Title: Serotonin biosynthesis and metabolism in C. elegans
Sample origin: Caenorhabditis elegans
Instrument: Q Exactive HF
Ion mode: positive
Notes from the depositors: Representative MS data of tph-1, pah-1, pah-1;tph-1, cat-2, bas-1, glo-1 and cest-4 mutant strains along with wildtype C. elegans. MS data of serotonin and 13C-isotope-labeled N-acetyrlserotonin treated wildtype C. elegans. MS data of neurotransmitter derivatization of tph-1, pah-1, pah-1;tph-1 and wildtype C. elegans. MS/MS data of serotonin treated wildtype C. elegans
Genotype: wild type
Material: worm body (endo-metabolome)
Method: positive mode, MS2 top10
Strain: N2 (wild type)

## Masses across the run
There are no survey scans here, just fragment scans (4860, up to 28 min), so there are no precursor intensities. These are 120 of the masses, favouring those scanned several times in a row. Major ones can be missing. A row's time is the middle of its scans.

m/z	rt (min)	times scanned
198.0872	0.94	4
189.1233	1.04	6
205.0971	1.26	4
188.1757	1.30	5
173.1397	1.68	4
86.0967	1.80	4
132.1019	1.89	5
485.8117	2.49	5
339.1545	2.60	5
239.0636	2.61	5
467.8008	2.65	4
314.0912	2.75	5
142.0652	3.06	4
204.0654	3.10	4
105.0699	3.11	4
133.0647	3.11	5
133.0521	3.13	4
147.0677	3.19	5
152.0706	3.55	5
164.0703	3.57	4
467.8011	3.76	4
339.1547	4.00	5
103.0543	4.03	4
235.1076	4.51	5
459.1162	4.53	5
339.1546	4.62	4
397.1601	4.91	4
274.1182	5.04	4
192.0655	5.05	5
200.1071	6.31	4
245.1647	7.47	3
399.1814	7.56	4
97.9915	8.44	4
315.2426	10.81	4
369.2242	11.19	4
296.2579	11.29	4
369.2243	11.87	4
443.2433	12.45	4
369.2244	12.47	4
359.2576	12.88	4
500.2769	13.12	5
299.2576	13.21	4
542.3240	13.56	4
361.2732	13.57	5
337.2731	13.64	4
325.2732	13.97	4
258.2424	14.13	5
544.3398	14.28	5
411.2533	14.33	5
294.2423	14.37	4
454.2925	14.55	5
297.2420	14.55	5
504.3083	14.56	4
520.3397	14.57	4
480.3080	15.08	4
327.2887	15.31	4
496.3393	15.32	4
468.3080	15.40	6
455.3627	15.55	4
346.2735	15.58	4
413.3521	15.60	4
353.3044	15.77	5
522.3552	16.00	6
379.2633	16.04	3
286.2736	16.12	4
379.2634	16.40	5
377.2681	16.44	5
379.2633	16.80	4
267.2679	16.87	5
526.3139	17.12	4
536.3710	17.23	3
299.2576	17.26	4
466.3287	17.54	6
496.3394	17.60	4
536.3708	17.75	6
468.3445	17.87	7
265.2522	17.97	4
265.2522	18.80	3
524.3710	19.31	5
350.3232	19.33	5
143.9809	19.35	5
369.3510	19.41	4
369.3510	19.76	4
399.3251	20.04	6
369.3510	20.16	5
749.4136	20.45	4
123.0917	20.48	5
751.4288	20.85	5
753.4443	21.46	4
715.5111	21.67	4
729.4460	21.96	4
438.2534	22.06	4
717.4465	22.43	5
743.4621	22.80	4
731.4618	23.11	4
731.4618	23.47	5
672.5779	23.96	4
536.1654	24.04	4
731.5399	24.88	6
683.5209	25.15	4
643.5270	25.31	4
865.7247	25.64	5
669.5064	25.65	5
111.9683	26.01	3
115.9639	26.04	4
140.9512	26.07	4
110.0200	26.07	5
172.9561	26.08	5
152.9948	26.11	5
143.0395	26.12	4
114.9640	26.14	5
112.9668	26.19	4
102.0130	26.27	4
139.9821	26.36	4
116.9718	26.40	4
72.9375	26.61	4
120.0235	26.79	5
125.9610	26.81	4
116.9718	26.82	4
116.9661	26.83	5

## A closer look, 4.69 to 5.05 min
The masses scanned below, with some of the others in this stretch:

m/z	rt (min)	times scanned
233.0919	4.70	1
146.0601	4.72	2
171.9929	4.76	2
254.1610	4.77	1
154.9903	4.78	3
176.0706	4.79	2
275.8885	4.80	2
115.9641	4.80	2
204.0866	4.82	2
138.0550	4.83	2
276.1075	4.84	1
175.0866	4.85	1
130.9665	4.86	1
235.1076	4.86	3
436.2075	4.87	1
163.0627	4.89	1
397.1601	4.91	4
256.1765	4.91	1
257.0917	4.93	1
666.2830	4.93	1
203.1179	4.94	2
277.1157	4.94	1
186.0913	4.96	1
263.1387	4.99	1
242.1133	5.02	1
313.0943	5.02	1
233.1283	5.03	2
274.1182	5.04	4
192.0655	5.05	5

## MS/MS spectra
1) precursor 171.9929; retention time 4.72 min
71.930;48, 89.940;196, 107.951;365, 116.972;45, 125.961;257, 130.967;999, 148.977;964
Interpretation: Likely inorganic or metal-containing ion.

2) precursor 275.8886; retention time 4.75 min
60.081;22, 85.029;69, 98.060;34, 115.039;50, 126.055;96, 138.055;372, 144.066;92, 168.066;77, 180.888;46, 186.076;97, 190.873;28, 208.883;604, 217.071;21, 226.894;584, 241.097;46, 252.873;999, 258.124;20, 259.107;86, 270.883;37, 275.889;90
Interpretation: Likely inorganic or metal-containing ion.

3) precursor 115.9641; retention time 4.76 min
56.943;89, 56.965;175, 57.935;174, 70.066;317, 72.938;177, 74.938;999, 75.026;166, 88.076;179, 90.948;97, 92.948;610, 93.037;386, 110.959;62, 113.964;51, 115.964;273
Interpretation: Likely inorganic or metal-containing ion.

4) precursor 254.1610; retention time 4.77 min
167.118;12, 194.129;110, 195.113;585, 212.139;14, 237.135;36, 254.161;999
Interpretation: C11H20N5O2+; most likely C11H19N5O2 as [M+H]+. No structure assigned. Class: Carboxylic acids and derivatives.
Peaks:
- 254.161 precursor
- 237.135 C11H17N4O2+ (loss of NH3)
- 195.113 C10H15N2O2+ (loss of CH5N3)
- 194.129 C10H16N3O+ (loss of CH4N2O)
Ranked candidates for C11H19N5O2 [M+H]+:
- Verpacamide A, NC(N)=NCCCC1NC(=O)C2CCCN2C1=O, p=0.36
- something else, p=0.64

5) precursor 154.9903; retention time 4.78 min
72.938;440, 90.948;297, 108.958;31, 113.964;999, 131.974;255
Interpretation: Likely inorganic or metal-containing ion.

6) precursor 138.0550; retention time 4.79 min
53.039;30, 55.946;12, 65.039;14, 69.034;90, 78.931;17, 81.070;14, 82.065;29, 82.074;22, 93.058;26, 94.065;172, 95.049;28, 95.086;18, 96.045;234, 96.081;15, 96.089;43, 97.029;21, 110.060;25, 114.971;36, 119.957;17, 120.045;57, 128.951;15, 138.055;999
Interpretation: Composition C7H8NO2+; not identified further.
Peaks:
- 138.055 precursor
- 120.045 C7H6NO+ (loss of H2O)
- 110.060 C6H8NO+ (loss of CO)
- 97.029 C5H5O2+ (loss of C2H3N)
- 96.045 C5H6NO+ (loss of C2H2O)
- 95.049 C6H7O+ (loss of HNCO)
- 94.065 C6H8N+ (loss of CO2)
- 93.058 C6H7N+•
- 82.065 C5H8N+ (loss of C2O2)
- 69.034 C4H5O+ (loss of C3H3NO)
- 65.039 C5H5+ (loss of C2H3NO2)
- 53.039 C4H5+ (loss of C3H3NO2)

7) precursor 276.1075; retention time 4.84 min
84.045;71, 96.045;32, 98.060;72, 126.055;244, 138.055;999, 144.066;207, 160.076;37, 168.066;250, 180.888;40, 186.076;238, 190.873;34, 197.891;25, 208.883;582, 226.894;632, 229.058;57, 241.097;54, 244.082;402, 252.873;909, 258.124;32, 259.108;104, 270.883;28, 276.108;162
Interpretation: Precursor loses CH4O to 244.082, C5H8O4 to 144.066. Low-mass fragments fit 168.066 C8H10NO3+, 144.066 C6H10NO3+, 138.055 C7H8NO2+, 126.055 C6H8NO2+, 98.060 C5H8NO+, 84.045 C4H6NO+.

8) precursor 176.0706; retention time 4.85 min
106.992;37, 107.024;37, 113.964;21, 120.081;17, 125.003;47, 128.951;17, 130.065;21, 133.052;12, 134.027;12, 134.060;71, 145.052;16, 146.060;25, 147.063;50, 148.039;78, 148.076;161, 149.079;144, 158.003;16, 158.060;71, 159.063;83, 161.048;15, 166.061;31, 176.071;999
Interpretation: Composition C10H10NO2+; not identified further.

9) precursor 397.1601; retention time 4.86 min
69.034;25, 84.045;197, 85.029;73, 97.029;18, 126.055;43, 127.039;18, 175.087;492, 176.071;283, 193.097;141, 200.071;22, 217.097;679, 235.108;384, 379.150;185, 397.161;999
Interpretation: C18H25N2O8+; most likely C18H24N2O8 as [M+H]+. No structure assigned.
Peaks:
- 397.161 precursor
- 379.150 C18H23N2O7+ (loss of H2O)
- 235.108 C12H15N2O3+ (loss of C6H10O5)
- 217.097 C12H13N2O2+ (loss of C6H12O6)
- 193.097 C10H13N2O2+
- 176.071 C10H10NO2+
- 175.087 C10H11N2O+
- 126.055 C6H8NO2+
- 85.029 C4H5O2+
- 84.045 C4H6NO+

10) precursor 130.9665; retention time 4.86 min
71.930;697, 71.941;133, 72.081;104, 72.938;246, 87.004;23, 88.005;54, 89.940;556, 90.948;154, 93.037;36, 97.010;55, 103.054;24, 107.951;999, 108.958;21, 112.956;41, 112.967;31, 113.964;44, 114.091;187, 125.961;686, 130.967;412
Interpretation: Likely inorganic or metal-containing ion.

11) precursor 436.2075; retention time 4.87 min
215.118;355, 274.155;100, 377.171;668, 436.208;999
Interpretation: Ion formula probably C21H30N3O7+.
Peaks:
- 436.208 precursor
- 377.171 C19H25N2O6+ (loss of C2H5NO)
- 274.155 C15H20N3O2+ (loss of C6H10O5)
- 215.118 C13H15N2O+
Ranked candidates for C21H29N3O7 [M+H]+:
- CC(C)CC(NC(=O)C1OCNC(CC(N)=O)C1O)C1Cc2cccc(O)c2C(=O)O1, p=0.13
- something else, p=0.87

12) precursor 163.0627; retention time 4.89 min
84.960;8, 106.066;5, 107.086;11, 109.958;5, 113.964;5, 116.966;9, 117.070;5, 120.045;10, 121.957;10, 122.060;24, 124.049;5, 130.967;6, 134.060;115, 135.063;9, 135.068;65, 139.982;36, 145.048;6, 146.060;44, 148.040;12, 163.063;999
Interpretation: Precursor loses CO to 135.068. Low-mass fragments fit 122.060 C7H8NO+.

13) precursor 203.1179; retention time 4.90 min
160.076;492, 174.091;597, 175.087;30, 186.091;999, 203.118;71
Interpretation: C12H15N2O+; most likely C12H14N2O as [M+H]+. No structure assigned.
Peaks:
- 203.118 precursor
- 186.091 C12H12NO+ (loss of NH3)
- 174.091 C11H12NO+ (loss of CH3N)
- 160.076 C10H10NO+ (loss of C2H5N)
Ranked candidates for C12H14N2O [M+H]+:
- Tetrahydroharmol, CC1NCCc2c1[nH]c1cc(O)ccc21, p=0.35
- 1-methyl-2,3,4,9-tetrahydro-1H-pyrido[3,4-b]indol-6-ol, CC1NCCc2c1[nH]c1ccc(O)cc21, p=0.09
- 1,2,3,4,5,6-hexahydroazepino[4,5-b]indol-8-ol, Oc1ccc2c3c([nH]c2c1)CCNCC3, p=0.08
- 1-methyl-2,3,4,9-tetrahydro-1H-pyrido[3,4-b]indol-5-ol, CC1NCCc2c1[nH]c1cccc(O)c21, p=0.05
- something else, p=0.43

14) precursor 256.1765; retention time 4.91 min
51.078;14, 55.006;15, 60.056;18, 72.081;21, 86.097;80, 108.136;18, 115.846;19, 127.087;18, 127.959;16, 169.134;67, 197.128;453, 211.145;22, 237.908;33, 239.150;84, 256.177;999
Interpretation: C11H22N5O2+; most likely C11H21N5O2 as [M+H]+. No structure assigned.
Peaks:
- 256.177 precursor
- 239.150 C11H19N4O2+ (loss of NH3)
- 197.128 C10H17N2O2+ (loss of CH5N3)
- 169.134 C9H17N2O+ (loss of C2H5N3O)
- 86.097 C5H12N+ (loss of C6H10N4O2)
- 72.081 C4H10N+ (loss of C7H12N4O2)
Ranked candidates for C11H21N5O2 [M+H]+:
- CC(C)C1NC(=O)C(CCCNC(=N)N)NC1=O (in silico), p=0.18
- something else, p=0.82

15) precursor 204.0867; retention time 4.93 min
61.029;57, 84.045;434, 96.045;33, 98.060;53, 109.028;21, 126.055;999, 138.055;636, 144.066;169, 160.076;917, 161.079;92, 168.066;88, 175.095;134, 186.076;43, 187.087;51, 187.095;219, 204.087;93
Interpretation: [M+H-H2O]+ of C8H15NO6; probably N-acetylglucosamine, CC(=O)NC1C(O)OC(CO)C(O)C1O or a near isomer.
Peaks:
- 204.087 precursor
- 186.076 C8H12NO4+ (loss of H2O)
- 168.066 C8H10NO3+ (loss of 2 H2O)
- 144.066 C6H10NO3+ (loss of C2H4O2)
- 138.055 C7H8NO2+
- 126.055 C6H8NO2+ (loss of C2H6O3)
- 98.060 C5H8NO+ (loss of C3H6O4)
- 84.045 C4H6NO+ (loss of C4H8O4)
- 61.029 C2H5O2+ (loss of C6H9NO3)
Ranked candidates for C8H15NO6 [M+H-H2O]+:
- N-acetylglucosamine, CC(=O)NC1C(O)OC(CO)C(O)C1O, p=0.44
- N-Acetyl-D-Mannosamine, CC(=O)NC(C=O)C(O)C(O)C(O)CO, p=0.05
- something else, p=0.51

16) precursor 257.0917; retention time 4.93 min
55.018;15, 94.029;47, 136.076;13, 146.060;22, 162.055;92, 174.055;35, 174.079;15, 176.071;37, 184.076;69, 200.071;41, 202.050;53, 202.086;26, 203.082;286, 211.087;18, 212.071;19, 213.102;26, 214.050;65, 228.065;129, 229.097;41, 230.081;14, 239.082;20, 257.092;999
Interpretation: Composition C14H13N2O3+; not identified further.
Peaks:
- 257.092 precursor
- 239.082 C14H11N2O2+ (loss of H2O)
- 230.081 C13H12NO3+ (loss of HCN)
- 229.097 C13H13N2O2+ (loss of CO)
- 228.065 C13H10NO3+ (loss of CH3N)
- 214.050 C12H8NO3+ (loss of C2H5N)
- 213.102 C13H13N2O+ (loss of CO2)
- 212.071 C13H10NO2+ (loss of CH3NO)
- 211.087 C13H11N2O+ (loss of CH2O2)
- 203.082 C11H11N2O2+ (loss of C3H2O)
- 202.086 C12H12NO2+ (loss of C2HNO)
- 202.050 C11H8NO3+ (loss of C3H5N)
- 200.071 C12H10NO2+ (loss of C2H3NO)
- 184.076 C12H10NO+ (loss of C2H3NO2)
- 176.071 C10H10NO2+ (loss of C4H3NO)
- 174.055 C10H8NO2+ (loss of C4H5NO)
- 162.055 C9H8NO2+ (loss of C5H5NO)
- 146.060 C9H8NO+ (loss of C5H5NO2)
- 136.076 C8H10NO+ (loss of C6H3NO2)
- 94.029 C5H4NO+ (loss of C9H9NO2)
- 55.018 C3H3O+

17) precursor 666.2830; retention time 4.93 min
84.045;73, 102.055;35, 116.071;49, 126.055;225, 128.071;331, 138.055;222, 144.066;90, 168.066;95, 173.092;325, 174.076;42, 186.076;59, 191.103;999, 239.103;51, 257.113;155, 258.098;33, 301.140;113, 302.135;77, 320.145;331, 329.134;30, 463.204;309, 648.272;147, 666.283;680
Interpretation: Tentatively CC(=O)NC1C(O)OC(CO)C(O)C1OC(C)C(=O)NC(C)C(=O)NC(CCC(=O)NC(CCCC(N)C(=O)O)C(=O)O)C(=O)O or a related isomer (C26H43N5O15, [M+H]+).
Peaks:
- 666.283 precursor
- 648.272 C26H42N5O14+ (loss of H2O)
- 463.204 C18H31N4O10+
- 302.135 C12H20N3O6+
- 301.140 C13H21N2O6+
- 257.113 C11H17N2O5+
- 239.103 C11H15N2O4+
- 191.103 C7H15N2O4+
- 186.076 C8H12NO4+
- 174.076 C7H12NO4+
- 173.092 C7H13N2O3+
- 168.066 C8H10NO3+
- 144.066 C6H10NO3+
- 138.055 C7H8NO2+
- 128.071 C6H10NO2+
- 126.055 C6H8NO2+
- 116.071 C5H10NO2+
- 84.045 C4H6NO+

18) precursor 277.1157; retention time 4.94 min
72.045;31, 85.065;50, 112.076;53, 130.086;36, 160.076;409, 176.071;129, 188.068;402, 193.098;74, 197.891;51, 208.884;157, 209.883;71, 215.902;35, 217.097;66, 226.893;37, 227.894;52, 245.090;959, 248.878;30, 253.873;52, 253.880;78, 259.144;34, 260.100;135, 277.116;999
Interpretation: Ion formula probably C12H18N2NaO4+.
Peaks:
- 277.116 precursor
- 245.090 C11H14N2NaO3+ (loss of CH4O)
- 217.097 C12H13N2O2+
- 193.098 C10H13N2O2+ (loss of C2H5NaO2)
- 188.068 C9H11NNaO2+ (loss of C3H7NO2)
- 176.071 C10H10NO2+
- 160.076 C10H10NO+
- 112.076 C6H10NO+ (loss of C6H8NNaO3)
- 85.065 C5H9O+ (loss of C7H9N2NaO3)

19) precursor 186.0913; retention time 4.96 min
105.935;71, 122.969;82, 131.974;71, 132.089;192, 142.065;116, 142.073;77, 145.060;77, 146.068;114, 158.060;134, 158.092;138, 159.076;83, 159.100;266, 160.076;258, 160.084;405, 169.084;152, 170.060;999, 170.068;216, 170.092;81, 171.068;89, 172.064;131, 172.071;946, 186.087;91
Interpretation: Elutes with scan 13, and the two masses fit one molecule, C12H14N2O, as [M+H]+ there and [M+H-NH3]+ here. That would make the ion C12H12NO+.

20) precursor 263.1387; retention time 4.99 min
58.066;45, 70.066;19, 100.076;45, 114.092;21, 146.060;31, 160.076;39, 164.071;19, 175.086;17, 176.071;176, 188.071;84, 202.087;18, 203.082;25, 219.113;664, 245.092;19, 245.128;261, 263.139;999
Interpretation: Composition C14H19N2O3+; not identified further.
Peaks:
- 263.139 precursor
- 245.128 C14H17N2O2+ (loss of H2O)
- 219.113 C12H15N2O2+ (loss of C2H4O)
- 188.071 C11H10NO2+ (loss of C3H9NO)
- 176.071 C10H10NO2+ (loss of C4H9NO)
- 160.076 C10H10NO+ (loss of C4H9NO2)
- 146.060 C9H8NO+ (loss of C5H11NO2)
- 100.076 C5H10NO+ (loss of C9H9NO2)
- 58.066 C3H8N+

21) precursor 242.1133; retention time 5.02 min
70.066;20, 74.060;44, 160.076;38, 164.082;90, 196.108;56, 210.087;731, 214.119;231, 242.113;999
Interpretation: Composition C10H16N3O4+; not identified further.
Peaks:
- 242.113 precursor
- 214.119 C9H16N3O3+ (loss of CO)
- 210.087 C9H12N3O3+ (loss of CH4O)
- 196.108 C9H14N3O2+ (loss of CH2O2)
- 164.082 C8H10N3O+ (loss of C2H6O3)
- 74.060 C3H8NO+ (loss of C7H8N2O3)

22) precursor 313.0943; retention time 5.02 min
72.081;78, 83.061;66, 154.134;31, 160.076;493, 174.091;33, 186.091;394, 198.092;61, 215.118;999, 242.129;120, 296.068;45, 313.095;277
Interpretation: Candidate ion formulas, none certain: C14H18ClN2O4+, score 0.25. Precursor loses H3PO4 to 215.118. Low-mass fragments fit 83.061 C4H7N2+, 72.081 C4H10N+.

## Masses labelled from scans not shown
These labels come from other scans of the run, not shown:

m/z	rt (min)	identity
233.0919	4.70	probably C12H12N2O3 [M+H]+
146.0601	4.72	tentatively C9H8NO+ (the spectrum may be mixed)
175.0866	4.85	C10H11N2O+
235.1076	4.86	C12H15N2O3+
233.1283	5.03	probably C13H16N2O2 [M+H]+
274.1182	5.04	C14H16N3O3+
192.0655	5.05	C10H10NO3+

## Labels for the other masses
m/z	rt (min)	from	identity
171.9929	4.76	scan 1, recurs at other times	probably an inorganic or metal-containing ion (perhaps background, or a peak's tail)
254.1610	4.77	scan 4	probably C11H19N5O2 [M+H]+
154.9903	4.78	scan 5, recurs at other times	probably an inorganic or metal-containing ion (perhaps background, or a peak's tail)
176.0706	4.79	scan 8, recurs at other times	probably C10H10NO2+ (perhaps background, or a peak's tail)
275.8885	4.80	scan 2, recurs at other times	probably an inorganic or metal-containing ion (perhaps background, or a peak's tail)
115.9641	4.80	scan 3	probably an inorganic or metal-containing ion
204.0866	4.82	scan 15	likely N-acetylglucosamine or an isomer, C8H15NO6 [M+H-H2O]+
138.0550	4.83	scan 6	C7H8NO2+
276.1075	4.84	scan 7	unknown
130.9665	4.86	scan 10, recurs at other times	probably an inorganic or metal-containing ion (perhaps background, or a peak's tail)
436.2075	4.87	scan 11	tentatively C21H30N3O7+
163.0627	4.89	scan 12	unknown
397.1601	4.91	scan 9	probably C18H24N2O8 [M+H]+
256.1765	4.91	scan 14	probably C11H21N5O2 [M+H]+
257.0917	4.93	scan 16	C14H13N2O3+
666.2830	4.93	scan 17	tentatively CC(=O)NC1C(O)OC(CO)C(O)C1OC(C)C(=O)NC(C)C(=O)NC(CCC(=O)NC(CCCC(N)C(=O)O)C(=O)O)C(=O)O or an isomer, C26H43N5O15 [M+H]+
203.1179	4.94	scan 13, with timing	probably [M+NH4]+ of the molecule that gives 186.0913 (C12H11NO)
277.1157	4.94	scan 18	tentatively C12H18N2NaO4+
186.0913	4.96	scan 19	probably C12H11NO [M+H]+ (the spectrum may be mixed)
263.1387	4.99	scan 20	C14H19N2O3+
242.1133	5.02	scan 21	C10H16N3O4+
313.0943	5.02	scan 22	unknown

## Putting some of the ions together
- At 4.96 min, 2 masses probably come from one molecule, C12H11NO: 186.0913 [M+H]+ and 203.1179 [M+NH4]+.